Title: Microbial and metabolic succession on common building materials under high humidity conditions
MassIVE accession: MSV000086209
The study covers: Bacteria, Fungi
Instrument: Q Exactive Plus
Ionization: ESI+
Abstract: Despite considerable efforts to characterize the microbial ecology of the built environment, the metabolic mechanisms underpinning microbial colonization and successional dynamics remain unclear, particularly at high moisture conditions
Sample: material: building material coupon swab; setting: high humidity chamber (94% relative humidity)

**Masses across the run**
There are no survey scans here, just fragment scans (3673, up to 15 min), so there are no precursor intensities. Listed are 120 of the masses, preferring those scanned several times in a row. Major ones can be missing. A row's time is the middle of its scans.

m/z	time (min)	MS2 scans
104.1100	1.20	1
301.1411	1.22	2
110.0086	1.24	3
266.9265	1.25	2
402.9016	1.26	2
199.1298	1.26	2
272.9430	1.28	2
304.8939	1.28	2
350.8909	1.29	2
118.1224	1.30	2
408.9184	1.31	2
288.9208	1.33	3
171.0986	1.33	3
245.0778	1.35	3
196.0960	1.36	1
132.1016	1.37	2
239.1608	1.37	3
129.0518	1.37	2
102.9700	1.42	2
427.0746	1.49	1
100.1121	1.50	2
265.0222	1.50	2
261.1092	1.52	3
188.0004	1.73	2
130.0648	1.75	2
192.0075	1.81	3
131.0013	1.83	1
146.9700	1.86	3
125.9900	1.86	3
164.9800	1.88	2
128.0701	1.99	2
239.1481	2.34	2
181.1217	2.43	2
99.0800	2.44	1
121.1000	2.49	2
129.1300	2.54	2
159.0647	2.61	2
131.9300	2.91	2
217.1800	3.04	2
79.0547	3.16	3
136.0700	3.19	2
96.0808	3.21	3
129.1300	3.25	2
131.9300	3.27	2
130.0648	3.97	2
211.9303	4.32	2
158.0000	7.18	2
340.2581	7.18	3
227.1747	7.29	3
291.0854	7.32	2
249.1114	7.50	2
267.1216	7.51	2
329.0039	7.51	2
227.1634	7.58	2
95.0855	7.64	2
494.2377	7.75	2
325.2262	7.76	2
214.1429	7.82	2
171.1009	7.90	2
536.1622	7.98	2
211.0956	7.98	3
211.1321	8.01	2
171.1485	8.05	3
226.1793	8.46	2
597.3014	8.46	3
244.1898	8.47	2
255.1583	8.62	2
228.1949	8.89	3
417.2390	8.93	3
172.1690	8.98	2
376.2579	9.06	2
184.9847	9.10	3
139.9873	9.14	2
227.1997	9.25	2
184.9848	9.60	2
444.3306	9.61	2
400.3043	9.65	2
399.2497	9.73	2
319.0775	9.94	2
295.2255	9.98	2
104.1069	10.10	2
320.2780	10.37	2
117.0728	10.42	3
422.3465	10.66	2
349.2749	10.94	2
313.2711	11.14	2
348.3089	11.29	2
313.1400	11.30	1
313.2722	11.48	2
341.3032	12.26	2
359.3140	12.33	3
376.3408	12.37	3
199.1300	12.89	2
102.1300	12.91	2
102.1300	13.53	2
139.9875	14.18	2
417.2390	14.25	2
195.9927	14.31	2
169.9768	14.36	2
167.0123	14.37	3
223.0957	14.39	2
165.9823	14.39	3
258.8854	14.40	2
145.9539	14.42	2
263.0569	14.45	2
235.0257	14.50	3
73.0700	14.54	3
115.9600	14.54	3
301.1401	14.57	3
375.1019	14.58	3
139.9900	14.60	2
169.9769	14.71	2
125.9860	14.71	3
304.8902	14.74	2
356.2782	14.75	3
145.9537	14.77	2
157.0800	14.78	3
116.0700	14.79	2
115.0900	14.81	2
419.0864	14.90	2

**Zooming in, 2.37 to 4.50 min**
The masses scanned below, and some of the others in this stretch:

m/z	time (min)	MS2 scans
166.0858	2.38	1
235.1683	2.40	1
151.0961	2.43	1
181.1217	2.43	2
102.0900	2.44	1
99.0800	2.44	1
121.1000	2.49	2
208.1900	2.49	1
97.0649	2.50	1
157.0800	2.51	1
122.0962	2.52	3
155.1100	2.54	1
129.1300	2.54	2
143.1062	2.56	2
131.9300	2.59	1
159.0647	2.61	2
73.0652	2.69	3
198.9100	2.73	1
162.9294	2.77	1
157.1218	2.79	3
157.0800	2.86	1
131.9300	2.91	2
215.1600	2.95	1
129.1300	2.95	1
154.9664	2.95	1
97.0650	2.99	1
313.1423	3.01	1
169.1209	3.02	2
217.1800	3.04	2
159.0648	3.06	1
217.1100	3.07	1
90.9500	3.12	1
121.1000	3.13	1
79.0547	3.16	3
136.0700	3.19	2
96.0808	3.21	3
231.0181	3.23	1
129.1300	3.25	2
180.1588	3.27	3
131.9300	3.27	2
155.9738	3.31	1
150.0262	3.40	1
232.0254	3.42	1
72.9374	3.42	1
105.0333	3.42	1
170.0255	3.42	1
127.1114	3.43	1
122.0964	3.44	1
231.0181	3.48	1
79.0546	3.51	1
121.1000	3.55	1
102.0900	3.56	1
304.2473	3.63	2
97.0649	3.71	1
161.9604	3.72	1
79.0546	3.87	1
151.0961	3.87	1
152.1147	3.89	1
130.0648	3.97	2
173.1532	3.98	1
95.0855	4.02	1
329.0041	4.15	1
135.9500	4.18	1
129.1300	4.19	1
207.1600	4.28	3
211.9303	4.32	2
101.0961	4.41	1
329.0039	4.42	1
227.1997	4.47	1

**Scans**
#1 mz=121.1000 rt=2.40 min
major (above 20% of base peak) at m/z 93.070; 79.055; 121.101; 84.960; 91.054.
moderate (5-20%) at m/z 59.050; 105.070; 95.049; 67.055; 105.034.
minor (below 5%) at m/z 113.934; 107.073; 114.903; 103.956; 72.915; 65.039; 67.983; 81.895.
Composition C9H13+; not identified further. A better scan would help confirm this.
Peak formulas, by exact mass: 121.101 C9H13+ precursor; 105.070 C8H9+ (CH4 lost); 93.070 C7H9+ (C2H4 lost); 91.054 C7H7+ (C2H6 lost); 79.055 C6H7+ (C3H6 lost); 67.055 C5H7+ (C4H6 lost); 65.039 C5H5+ (C4H8 lost)
Possible structures for C9H14O [M+H-H2O]+ (probability): 0.10 2-methylocta-3,5,7-trien-2-ol, C=CC=CC=CC(C)(C)O; 0.07 nona-3,5,7-trien-2-ol, CC=CC=CC=CC(C)O; 0.04 2,6-dimethylhept-5-en-3-yn-2-ol, CC(C)=CC#CC(C)(C)O; 0.79 none of these

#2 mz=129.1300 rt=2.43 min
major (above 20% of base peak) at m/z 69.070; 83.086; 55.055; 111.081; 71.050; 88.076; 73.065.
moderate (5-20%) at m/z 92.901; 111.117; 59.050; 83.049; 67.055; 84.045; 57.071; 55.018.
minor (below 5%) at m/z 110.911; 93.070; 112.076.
By mass alone: 59.050 C3H7O+, 57.071 C4H9+, 55.055 C4H7+. No formula scored well. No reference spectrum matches.

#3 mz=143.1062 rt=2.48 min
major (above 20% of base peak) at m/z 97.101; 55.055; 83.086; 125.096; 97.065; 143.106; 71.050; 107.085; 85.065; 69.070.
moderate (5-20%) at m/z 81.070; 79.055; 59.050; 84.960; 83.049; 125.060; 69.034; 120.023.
Ion C8H15O2+, likely [M+H]+ of C8H14O2; structure open.
Peak formulas, by exact mass: 143.106 C8H15O2+ precursor; 125.096 C8H13O+ (H2O lost); 107.085 C8H11+ (2 H2O lost); 97.101 C7H13+ (CH2O2 lost); 97.065 C6H9O+ (C2H6O lost); 85.065 C5H9O+ (C3H6O lost); 83.086 C6H11+ (C2H4O2 lost); 83.049 C5H7O+ (C3H8O lost); 81.070 C6H9+ (C2H6O2 lost); 79.055 C6H7+; 71.050 C4H7O+ (C4H8O lost); 69.070 C5H9+ (C3H6O2 lost); 69.034 C4H5O+ (C4H10O lost); 59.050 C3H7O+ (C5H8O lost); 55.055 C4H7+ (C4H8O2 lost)

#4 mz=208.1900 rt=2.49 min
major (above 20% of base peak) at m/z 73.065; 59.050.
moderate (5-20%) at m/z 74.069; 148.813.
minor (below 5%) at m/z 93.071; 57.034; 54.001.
Ion C10H26NO3+, likely [M+NH4]+ of C10H22O3; structure open.
Peak formulas, by exact mass: 93.071 C7H9+; 73.065 C4H9O+; 59.050 C3H7O+; 57.034 C3H5O+

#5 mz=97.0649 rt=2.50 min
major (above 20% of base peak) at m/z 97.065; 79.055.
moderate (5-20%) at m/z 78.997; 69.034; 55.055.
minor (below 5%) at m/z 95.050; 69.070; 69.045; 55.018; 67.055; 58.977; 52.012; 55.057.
Composition C6H9O+; not identified further.
Peak formulas, by exact mass: 97.065 C6H9O+ precursor; 79.055 C6H7+ (H2O lost); 69.070 C5H9+ (CO lost); 69.034 C4H5O+ (C2H4 lost); 67.055 C5H7+ (CH2O lost); 55.055 C4H7+ (C2H2O lost); 55.018 C3H3O+ (C3H6 lost)

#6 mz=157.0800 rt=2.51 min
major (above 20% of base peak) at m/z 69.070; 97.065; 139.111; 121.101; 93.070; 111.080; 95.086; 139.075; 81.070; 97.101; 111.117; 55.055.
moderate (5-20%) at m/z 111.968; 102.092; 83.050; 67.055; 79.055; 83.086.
By mass alone: 97.101 C7H13+, 95.086 C7H11+, 93.070 C7H9+, 83.086 C6H11+, 81.070 C6H9+, 79.055 C6H7+, 69.070 C5H9+, 67.055 C5H7+, 55.055 C4H7+. No formula scored well. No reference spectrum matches.

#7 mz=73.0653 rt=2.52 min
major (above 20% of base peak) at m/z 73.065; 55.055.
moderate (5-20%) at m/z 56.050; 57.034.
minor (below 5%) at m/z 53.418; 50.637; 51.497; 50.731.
Ion C4H9O+, likely [M+H]+ of C4H8O; structure open. Class: Organooxygen compounds.
Peak formulas, by exact mass: 73.065 C4H9O+ precursor; 57.034 C3H5O+ (CH4 lost); 55.055 C4H7+ (H2O lost)
Possible structures for C4H8O [M+H]+ (probability): 0.35 2-methylpropanal, CC(C)C=O; 0.11 Butanone, CCC(C)=O; 0.54 none of these

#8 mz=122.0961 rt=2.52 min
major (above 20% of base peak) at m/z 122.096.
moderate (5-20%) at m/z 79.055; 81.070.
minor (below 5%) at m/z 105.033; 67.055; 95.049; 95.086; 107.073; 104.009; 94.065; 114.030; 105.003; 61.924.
Composition C8H12N+; not identified further.
Peak formulas, by exact mass: 122.096 C8H12N+ precursor; 95.086 C7H11+ (HCN lost); 94.065 C6H8N+ (C2H4 lost); 81.070 C6H9+ (C2H3N lost); 79.055 C6H7+ (C2H5N lost); 67.055 C5H7+ (C3H5N lost)

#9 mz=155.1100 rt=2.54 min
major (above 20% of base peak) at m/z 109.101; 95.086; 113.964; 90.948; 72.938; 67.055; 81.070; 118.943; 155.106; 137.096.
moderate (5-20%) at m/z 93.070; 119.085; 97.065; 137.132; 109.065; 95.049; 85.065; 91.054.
No formula scored well. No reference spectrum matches.

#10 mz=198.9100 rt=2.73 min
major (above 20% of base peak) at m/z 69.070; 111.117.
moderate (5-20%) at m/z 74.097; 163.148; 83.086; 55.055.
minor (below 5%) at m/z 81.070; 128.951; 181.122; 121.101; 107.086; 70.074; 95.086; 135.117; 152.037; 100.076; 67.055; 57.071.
No formula scored well. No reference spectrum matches.

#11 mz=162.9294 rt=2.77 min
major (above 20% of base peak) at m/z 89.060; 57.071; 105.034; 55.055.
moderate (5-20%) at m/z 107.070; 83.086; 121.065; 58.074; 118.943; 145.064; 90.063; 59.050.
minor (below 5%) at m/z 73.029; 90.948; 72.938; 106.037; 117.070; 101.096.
No formula scored well. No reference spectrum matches.

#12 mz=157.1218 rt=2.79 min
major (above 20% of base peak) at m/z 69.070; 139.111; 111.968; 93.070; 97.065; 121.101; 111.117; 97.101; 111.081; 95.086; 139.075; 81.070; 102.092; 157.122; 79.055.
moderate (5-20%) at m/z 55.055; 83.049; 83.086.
Ion C9H17O2+, likely [M+H]+ of C9H16O2; structure open.
Peak formulas, by exact mass: 157.122 C9H17O2+ precursor; 139.111 C9H15O+ (H2O lost); 121.101 C9H13+ (2 H2O lost); 111.117 C8H15+ (CH2O2 lost); 111.081 C7H11O+ (C2H6O lost); 97.101 C7H13+ (C2H4O2 lost); 97.065 C6H9O+ (C3H8O lost); 95.086 C7H11+ (C2H6O2 lost); 93.070 C7H9+; 83.086 C6H11+ (C3H6O2 lost); 83.049 C5H7O+ (C4H10O lost); 81.070 C6H9+ (C3H8O2 lost); 79.055 C6H7+; 69.070 C5H9+ (C4H8O2 lost); 55.055 C4H7+ (C5H10O2 lost)
Possible structures for C9H16O2 [M+H]+ (probability): 0.11 Delta-nonalactone, CCCCC1CCCC(=O)O1; 0.07 Hept-trans-2-en-1-yl acetate, CCCCC=CCOC(C)=O; 0.07 Allyl hexanoate, C=CCOC(=O)CCCCC; 0.04 hex-2-en-1-yl propanoate, CCCC=CCOC(=O)CC; 0.71 none of these

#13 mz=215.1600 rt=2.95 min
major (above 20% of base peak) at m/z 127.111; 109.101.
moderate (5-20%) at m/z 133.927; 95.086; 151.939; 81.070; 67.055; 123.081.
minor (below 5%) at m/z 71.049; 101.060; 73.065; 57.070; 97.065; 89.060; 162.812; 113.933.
By mass alone: 67.055 C5H7+. No formula scored well. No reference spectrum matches.

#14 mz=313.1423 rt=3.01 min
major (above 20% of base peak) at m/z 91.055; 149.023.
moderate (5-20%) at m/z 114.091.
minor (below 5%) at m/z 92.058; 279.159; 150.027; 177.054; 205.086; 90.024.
[M+H]+ of C19H20O4: Benzyl butyl phthalate, CCCCOC(=O)c1ccccc1C(=O)OCc1ccccc1, or an isomer much like it.
Peak formulas, by exact mass: 149.023 C8H5O3+ (C11H16O lost); 91.055 C7H7+
Possible structures for C19H20O4 [M+H]+ (probability): 0.48 Benzyl butyl phthalate, CCCCOC(=O)c1ccccc1C(=O)OCc1ccccc1; 0.52 none of these

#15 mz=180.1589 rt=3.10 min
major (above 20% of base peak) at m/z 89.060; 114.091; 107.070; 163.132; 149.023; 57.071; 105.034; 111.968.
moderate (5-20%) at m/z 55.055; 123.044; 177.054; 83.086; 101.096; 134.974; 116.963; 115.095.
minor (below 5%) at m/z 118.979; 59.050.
Composition C8H22NO3+; not identified further.
Peak formulas, by exact mass: 163.132 C8H19O3+ (NH3 lost); 114.091 C6H12NO+; 107.070 C4H11O3+ (C4H11N lost); 101.096 C6H13O+; 89.060 C4H9O2+; 83.086 C6H11+; 59.050 C3H7O+; 57.071 C4H9+; 55.055 C4H7+

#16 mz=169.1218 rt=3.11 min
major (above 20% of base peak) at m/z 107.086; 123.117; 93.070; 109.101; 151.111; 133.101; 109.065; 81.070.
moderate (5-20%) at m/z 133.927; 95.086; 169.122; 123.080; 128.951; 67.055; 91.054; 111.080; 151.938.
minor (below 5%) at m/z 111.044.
Ion C10H17O2+, likely [M+H]+ of C10H16O2; structure open.
Peak formulas, by exact mass: 169.122 C10H17O2+ precursor; 151.111 C10H15O+ (H2O lost); 133.101 C10H13+ (2 H2O lost); 123.117 C9H15+ (CH2O2 lost); 123.080 C8H11O+ (C2H6O lost); 111.080 C7H11O+ (C3H6O lost); 111.044 C6H7O2+ (C4H10 lost); 109.101 C8H13+ (C2H4O2 lost); 109.065 C7H9O+ (C3H8O lost); 107.086 C8H11+ (C2H6O2 lost); 95.086 C7H11+ (C3H6O2 lost); 93.070 C7H9+ (C3H8O2 lost); 91.054 C7H7+; 81.070 C6H9+ (C4H8O2 lost); 67.055 C5H7+ (C5H10O2 lost)

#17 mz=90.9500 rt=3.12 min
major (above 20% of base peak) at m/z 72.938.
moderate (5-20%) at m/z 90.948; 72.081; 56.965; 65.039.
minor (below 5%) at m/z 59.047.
Reads as inorganic or metal-containing ion.

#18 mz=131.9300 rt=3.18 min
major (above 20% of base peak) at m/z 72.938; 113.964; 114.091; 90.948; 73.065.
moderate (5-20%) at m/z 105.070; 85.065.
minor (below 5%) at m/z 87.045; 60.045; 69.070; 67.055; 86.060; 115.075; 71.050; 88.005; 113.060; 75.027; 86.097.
No formula scored well. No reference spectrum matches.

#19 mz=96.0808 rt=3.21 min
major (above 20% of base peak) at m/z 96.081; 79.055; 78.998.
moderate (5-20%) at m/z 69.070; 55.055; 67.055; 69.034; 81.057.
Composition C6H10N+; not identified further.
Peak formulas, by exact mass: 96.081 C6H10N+ precursor; 79.055 C6H7+ (NH3 lost); 69.070 C5H9+ (HCN lost); 67.055 C5H7+ (CH3N lost); 55.055 C4H7+ (C2H3N lost)

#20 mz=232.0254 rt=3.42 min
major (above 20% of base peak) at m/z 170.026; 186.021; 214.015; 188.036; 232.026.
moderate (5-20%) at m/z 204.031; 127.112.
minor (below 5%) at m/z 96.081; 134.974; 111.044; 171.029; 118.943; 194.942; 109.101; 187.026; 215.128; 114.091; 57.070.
Mass differences fit H2O to 214.015, CO to 204.031, CO2 to 188.036, CH2O2 to 186.021. Ranked ion formulas (unconfirmed): C8H10NO5S+, score 0.79. The first would be C8H9NO5S as [M+H]+. If C8H10NO5S+: fragments: 214.015 C8H8NO4S+, 204.031 C7H10NO4S+, 188.036 C7H10NO3S+, 186.021 C7H8NO3S+, 170.026 C7H8NO2S+. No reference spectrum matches.

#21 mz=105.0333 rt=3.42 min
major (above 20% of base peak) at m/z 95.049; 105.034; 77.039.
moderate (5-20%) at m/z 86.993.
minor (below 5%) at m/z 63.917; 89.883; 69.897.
Ion C7H5O+, likely [M+H]+ of C7H4O; structure open.

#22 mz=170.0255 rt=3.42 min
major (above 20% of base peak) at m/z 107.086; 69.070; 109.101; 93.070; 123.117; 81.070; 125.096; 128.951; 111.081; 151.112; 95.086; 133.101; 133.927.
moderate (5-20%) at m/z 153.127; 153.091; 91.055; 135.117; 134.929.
By mass alone: 91.055 C7H7+. Often a marker: 91.055 (benzyl or tropylium); isomers are possible. No formula scored well. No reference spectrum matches.

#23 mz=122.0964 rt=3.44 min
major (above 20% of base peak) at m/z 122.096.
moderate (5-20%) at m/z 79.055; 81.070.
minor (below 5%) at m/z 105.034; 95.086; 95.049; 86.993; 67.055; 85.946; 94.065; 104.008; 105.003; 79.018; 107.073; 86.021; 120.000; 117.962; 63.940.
Composition C8H12N+; not identified further.
Peak formulas, by exact mass: 122.096 C8H12N+ precursor; 95.086 C7H11+ (HCN lost); 94.065 C6H8N+ (C2H4 lost); 81.070 C6H9+ (C2H3N lost); 79.055 C6H7+ (C2H5N lost); 67.055 C5H7+ (C3H5N lost)

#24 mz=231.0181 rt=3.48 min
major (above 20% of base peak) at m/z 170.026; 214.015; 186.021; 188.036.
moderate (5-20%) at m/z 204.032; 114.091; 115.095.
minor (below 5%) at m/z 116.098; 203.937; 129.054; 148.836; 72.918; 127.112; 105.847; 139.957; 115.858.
Ranked ion formulas (unconfirmed): C6H7N4O4S+, score 0.12. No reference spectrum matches.

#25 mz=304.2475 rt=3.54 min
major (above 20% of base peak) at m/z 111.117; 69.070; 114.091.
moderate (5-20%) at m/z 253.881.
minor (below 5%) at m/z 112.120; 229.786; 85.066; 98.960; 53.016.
Composition C16H34NO4+; not identified further. Class: Carboxylic acids and derivatives.
Peak formulas, by exact mass: 111.117 C8H15+ (C8H19NO4 lost); 69.070 C5H9+

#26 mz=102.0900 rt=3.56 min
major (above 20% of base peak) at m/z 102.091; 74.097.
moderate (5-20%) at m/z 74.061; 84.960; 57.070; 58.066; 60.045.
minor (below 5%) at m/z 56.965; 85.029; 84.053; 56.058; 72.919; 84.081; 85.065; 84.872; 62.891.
Composition C5H12NO+; not identified further.
Peak formulas, by exact mass: 102.091 C5H12NO+ precursor; 85.065 C5H9O+ (NH3 lost); 84.081 C5H10N+ (H2O lost); 74.097 C4H12N+ (CO lost); 74.061 C3H8NO+ (C2H4 lost); 60.045 C2H6NO+ (C3H6 lost); 58.066 C3H8N+ (C2H4O lost); 57.070 C4H9+ (CH3NO lost)

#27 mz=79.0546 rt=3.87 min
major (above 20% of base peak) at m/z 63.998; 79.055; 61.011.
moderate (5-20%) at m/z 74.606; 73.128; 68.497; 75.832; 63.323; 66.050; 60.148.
Tentative composition C6H7+. Possibly formed in the source.

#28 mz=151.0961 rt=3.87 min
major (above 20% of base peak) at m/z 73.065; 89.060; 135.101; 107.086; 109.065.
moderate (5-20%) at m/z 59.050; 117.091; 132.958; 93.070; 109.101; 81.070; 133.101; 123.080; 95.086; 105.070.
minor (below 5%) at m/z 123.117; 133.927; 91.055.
Ion C6H15O4+, likely [M+H]+ of C6H14O4; structure open. Class: Organooxygen compounds.
Peak formulas, by exact mass: 89.060 C4H9O2+ (C2H6O2 lost); 73.065 C4H9O+ (C2H6O3 lost); 59.050 C3H7O+ (C3H8O3 lost)
Possible structures for C6H14O4 [M+H]+ (probability): 0.26 Triethylene glycol, OCCOCCOCCO; 0.13 1-ethoxy-2-(2-hydroperoxyethoxy)ethane, CCOCCOCCOO; 0.61 none of these

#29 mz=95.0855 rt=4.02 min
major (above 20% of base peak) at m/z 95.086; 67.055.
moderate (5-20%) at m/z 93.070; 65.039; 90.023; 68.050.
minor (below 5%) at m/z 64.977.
Composition C7H11+; not identified further.
Peak formulas, by exact mass: 95.086 C7H11+ precursor; 67.055 C5H7+ (C2H4 lost); 65.039 C5H5+ (C2H6 lost)

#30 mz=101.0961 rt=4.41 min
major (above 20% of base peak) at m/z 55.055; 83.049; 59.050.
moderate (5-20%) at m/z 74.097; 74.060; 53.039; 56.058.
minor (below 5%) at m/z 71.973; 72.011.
Ion C6H13O+, likely [M+H]+ of C6H12O; structure open.
Peak formulas, by exact mass: 59.050 C3H7O+ (C3H6 lost); 55.055 C4H7+ (C2H6O lost); 53.039 C4H5+
Possible structures for C6H12O [M+H]+ (probability): 0.27 3-Hexen-1-ol, CCC=CCCO; 0.07 1-hexen-3-ol, C=CC(O)CCC; 0.06 Methyl isobutyl ketone, CC(=O)CC(C)C; 0.05 3-Methyl-1-penten-3-ol, C=CC(C)(O)CC; 0.55 none of these

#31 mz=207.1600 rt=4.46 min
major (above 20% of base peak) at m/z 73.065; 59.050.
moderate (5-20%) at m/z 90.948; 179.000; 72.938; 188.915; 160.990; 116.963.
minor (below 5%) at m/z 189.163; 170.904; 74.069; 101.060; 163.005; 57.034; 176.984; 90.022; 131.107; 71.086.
Ion C10H23O4+, likely [M+H]+ of C10H22O4; structure open.
Peak formulas, by exact mass: 73.065 C4H9O+ (C6H14O3 lost); 59.050 C3H7O+ (C7H16O3 lost)
Possible structures for C10H22O4 [M+H]+ (probability): 0.42 COCC(C)OCC(C)OCC(C)O; 0.08 2-[2-(2-methoxypropoxy)propoxy]propan-1-ol, COC(C)COC(C)COC(C)CO; 0.04 1-[2-(2-methoxypropoxy)propoxy]propan-2-ol, COC(C)COC(C)COCC(C)O; 0.03 1-[2-(1-methoxypropan-2-yloxy)propoxy]propan-2-ol, COCC(C)OC(C)COCC(C)O; 0.03 1-[1-(2-methoxypropoxy)propan-2-yloxy]propan-2-ol, COC(C)COCC(C)OCC(C)O; 0.40 none of these

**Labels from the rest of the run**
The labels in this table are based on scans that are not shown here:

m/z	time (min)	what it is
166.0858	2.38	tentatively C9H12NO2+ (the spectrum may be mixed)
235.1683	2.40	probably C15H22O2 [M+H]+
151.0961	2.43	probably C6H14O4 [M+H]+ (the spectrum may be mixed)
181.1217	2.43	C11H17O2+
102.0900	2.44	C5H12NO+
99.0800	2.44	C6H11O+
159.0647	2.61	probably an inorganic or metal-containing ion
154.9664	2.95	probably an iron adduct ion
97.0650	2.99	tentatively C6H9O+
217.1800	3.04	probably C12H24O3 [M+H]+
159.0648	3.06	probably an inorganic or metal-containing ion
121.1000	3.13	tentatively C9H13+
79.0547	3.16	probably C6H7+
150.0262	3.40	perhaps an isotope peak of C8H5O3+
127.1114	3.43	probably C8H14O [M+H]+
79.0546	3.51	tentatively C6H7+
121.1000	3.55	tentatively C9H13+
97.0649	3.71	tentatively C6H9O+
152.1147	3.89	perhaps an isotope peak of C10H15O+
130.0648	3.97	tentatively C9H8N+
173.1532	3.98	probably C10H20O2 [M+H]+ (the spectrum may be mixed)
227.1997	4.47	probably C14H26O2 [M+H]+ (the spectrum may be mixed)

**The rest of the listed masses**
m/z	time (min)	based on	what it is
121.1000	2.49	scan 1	probably C9H13+
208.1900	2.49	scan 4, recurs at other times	probably C10H22O3 [M+NH4]+ (perhaps background, or a peak's tail)
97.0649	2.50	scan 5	C6H9O+
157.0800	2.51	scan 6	unknown
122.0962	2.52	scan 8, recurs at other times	C8H12N+ (perhaps background, or a peak's tail)
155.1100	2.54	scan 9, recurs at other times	unknown (perhaps background, or a peak's tail)
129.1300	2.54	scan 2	unknown
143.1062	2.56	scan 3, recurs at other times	probably C8H14O2 [M+H]+ (perhaps background, or a peak's tail)
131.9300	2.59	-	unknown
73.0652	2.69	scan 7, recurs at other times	probably C4H8O [M+H]+ (perhaps background, or a peak's tail)
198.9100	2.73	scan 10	unknown
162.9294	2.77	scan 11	unknown
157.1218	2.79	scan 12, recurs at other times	probably C9H16O2 [M+H]+ (perhaps background, or a peak's tail)
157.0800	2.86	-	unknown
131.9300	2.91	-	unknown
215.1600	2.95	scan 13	unknown
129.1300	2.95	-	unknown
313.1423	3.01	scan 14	Benzyl butyl phthalate or an isomer, C19H20O4 [M+H]+, usually a lab contaminant
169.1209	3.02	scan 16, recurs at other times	probably C10H16O2 [M+H]+ (perhaps background, or a peak's tail)
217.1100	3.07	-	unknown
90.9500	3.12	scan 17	probably an inorganic or metal-containing ion
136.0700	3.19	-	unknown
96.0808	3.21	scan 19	C6H10N+
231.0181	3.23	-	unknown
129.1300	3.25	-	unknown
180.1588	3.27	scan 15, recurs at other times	C8H22NO3+ (perhaps background, or a peak's tail)
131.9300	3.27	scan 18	unknown
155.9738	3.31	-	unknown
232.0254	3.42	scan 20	unknown
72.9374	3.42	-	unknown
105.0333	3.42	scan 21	probably C7H4O [M+H]+
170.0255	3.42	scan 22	unknown
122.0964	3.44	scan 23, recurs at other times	C8H12N+ (perhaps background, or a peak's tail)
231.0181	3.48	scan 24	unknown
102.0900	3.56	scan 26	C5H12NO+
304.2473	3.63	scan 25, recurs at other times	C16H34NO4+ (perhaps background, or a peak's tail)
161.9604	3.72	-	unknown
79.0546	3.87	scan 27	tentatively C6H7+
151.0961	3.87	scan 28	probably C6H14O4 [M+H]+
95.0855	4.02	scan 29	C7H11+
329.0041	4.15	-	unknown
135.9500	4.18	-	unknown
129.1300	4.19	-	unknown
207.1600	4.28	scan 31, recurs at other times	probably C10H22O4 [M+H]+ (perhaps background, or a peak's tail)
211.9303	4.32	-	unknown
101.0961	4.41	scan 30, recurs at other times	probably C6H12O [M+H]+ (perhaps background, or a peak's tail)
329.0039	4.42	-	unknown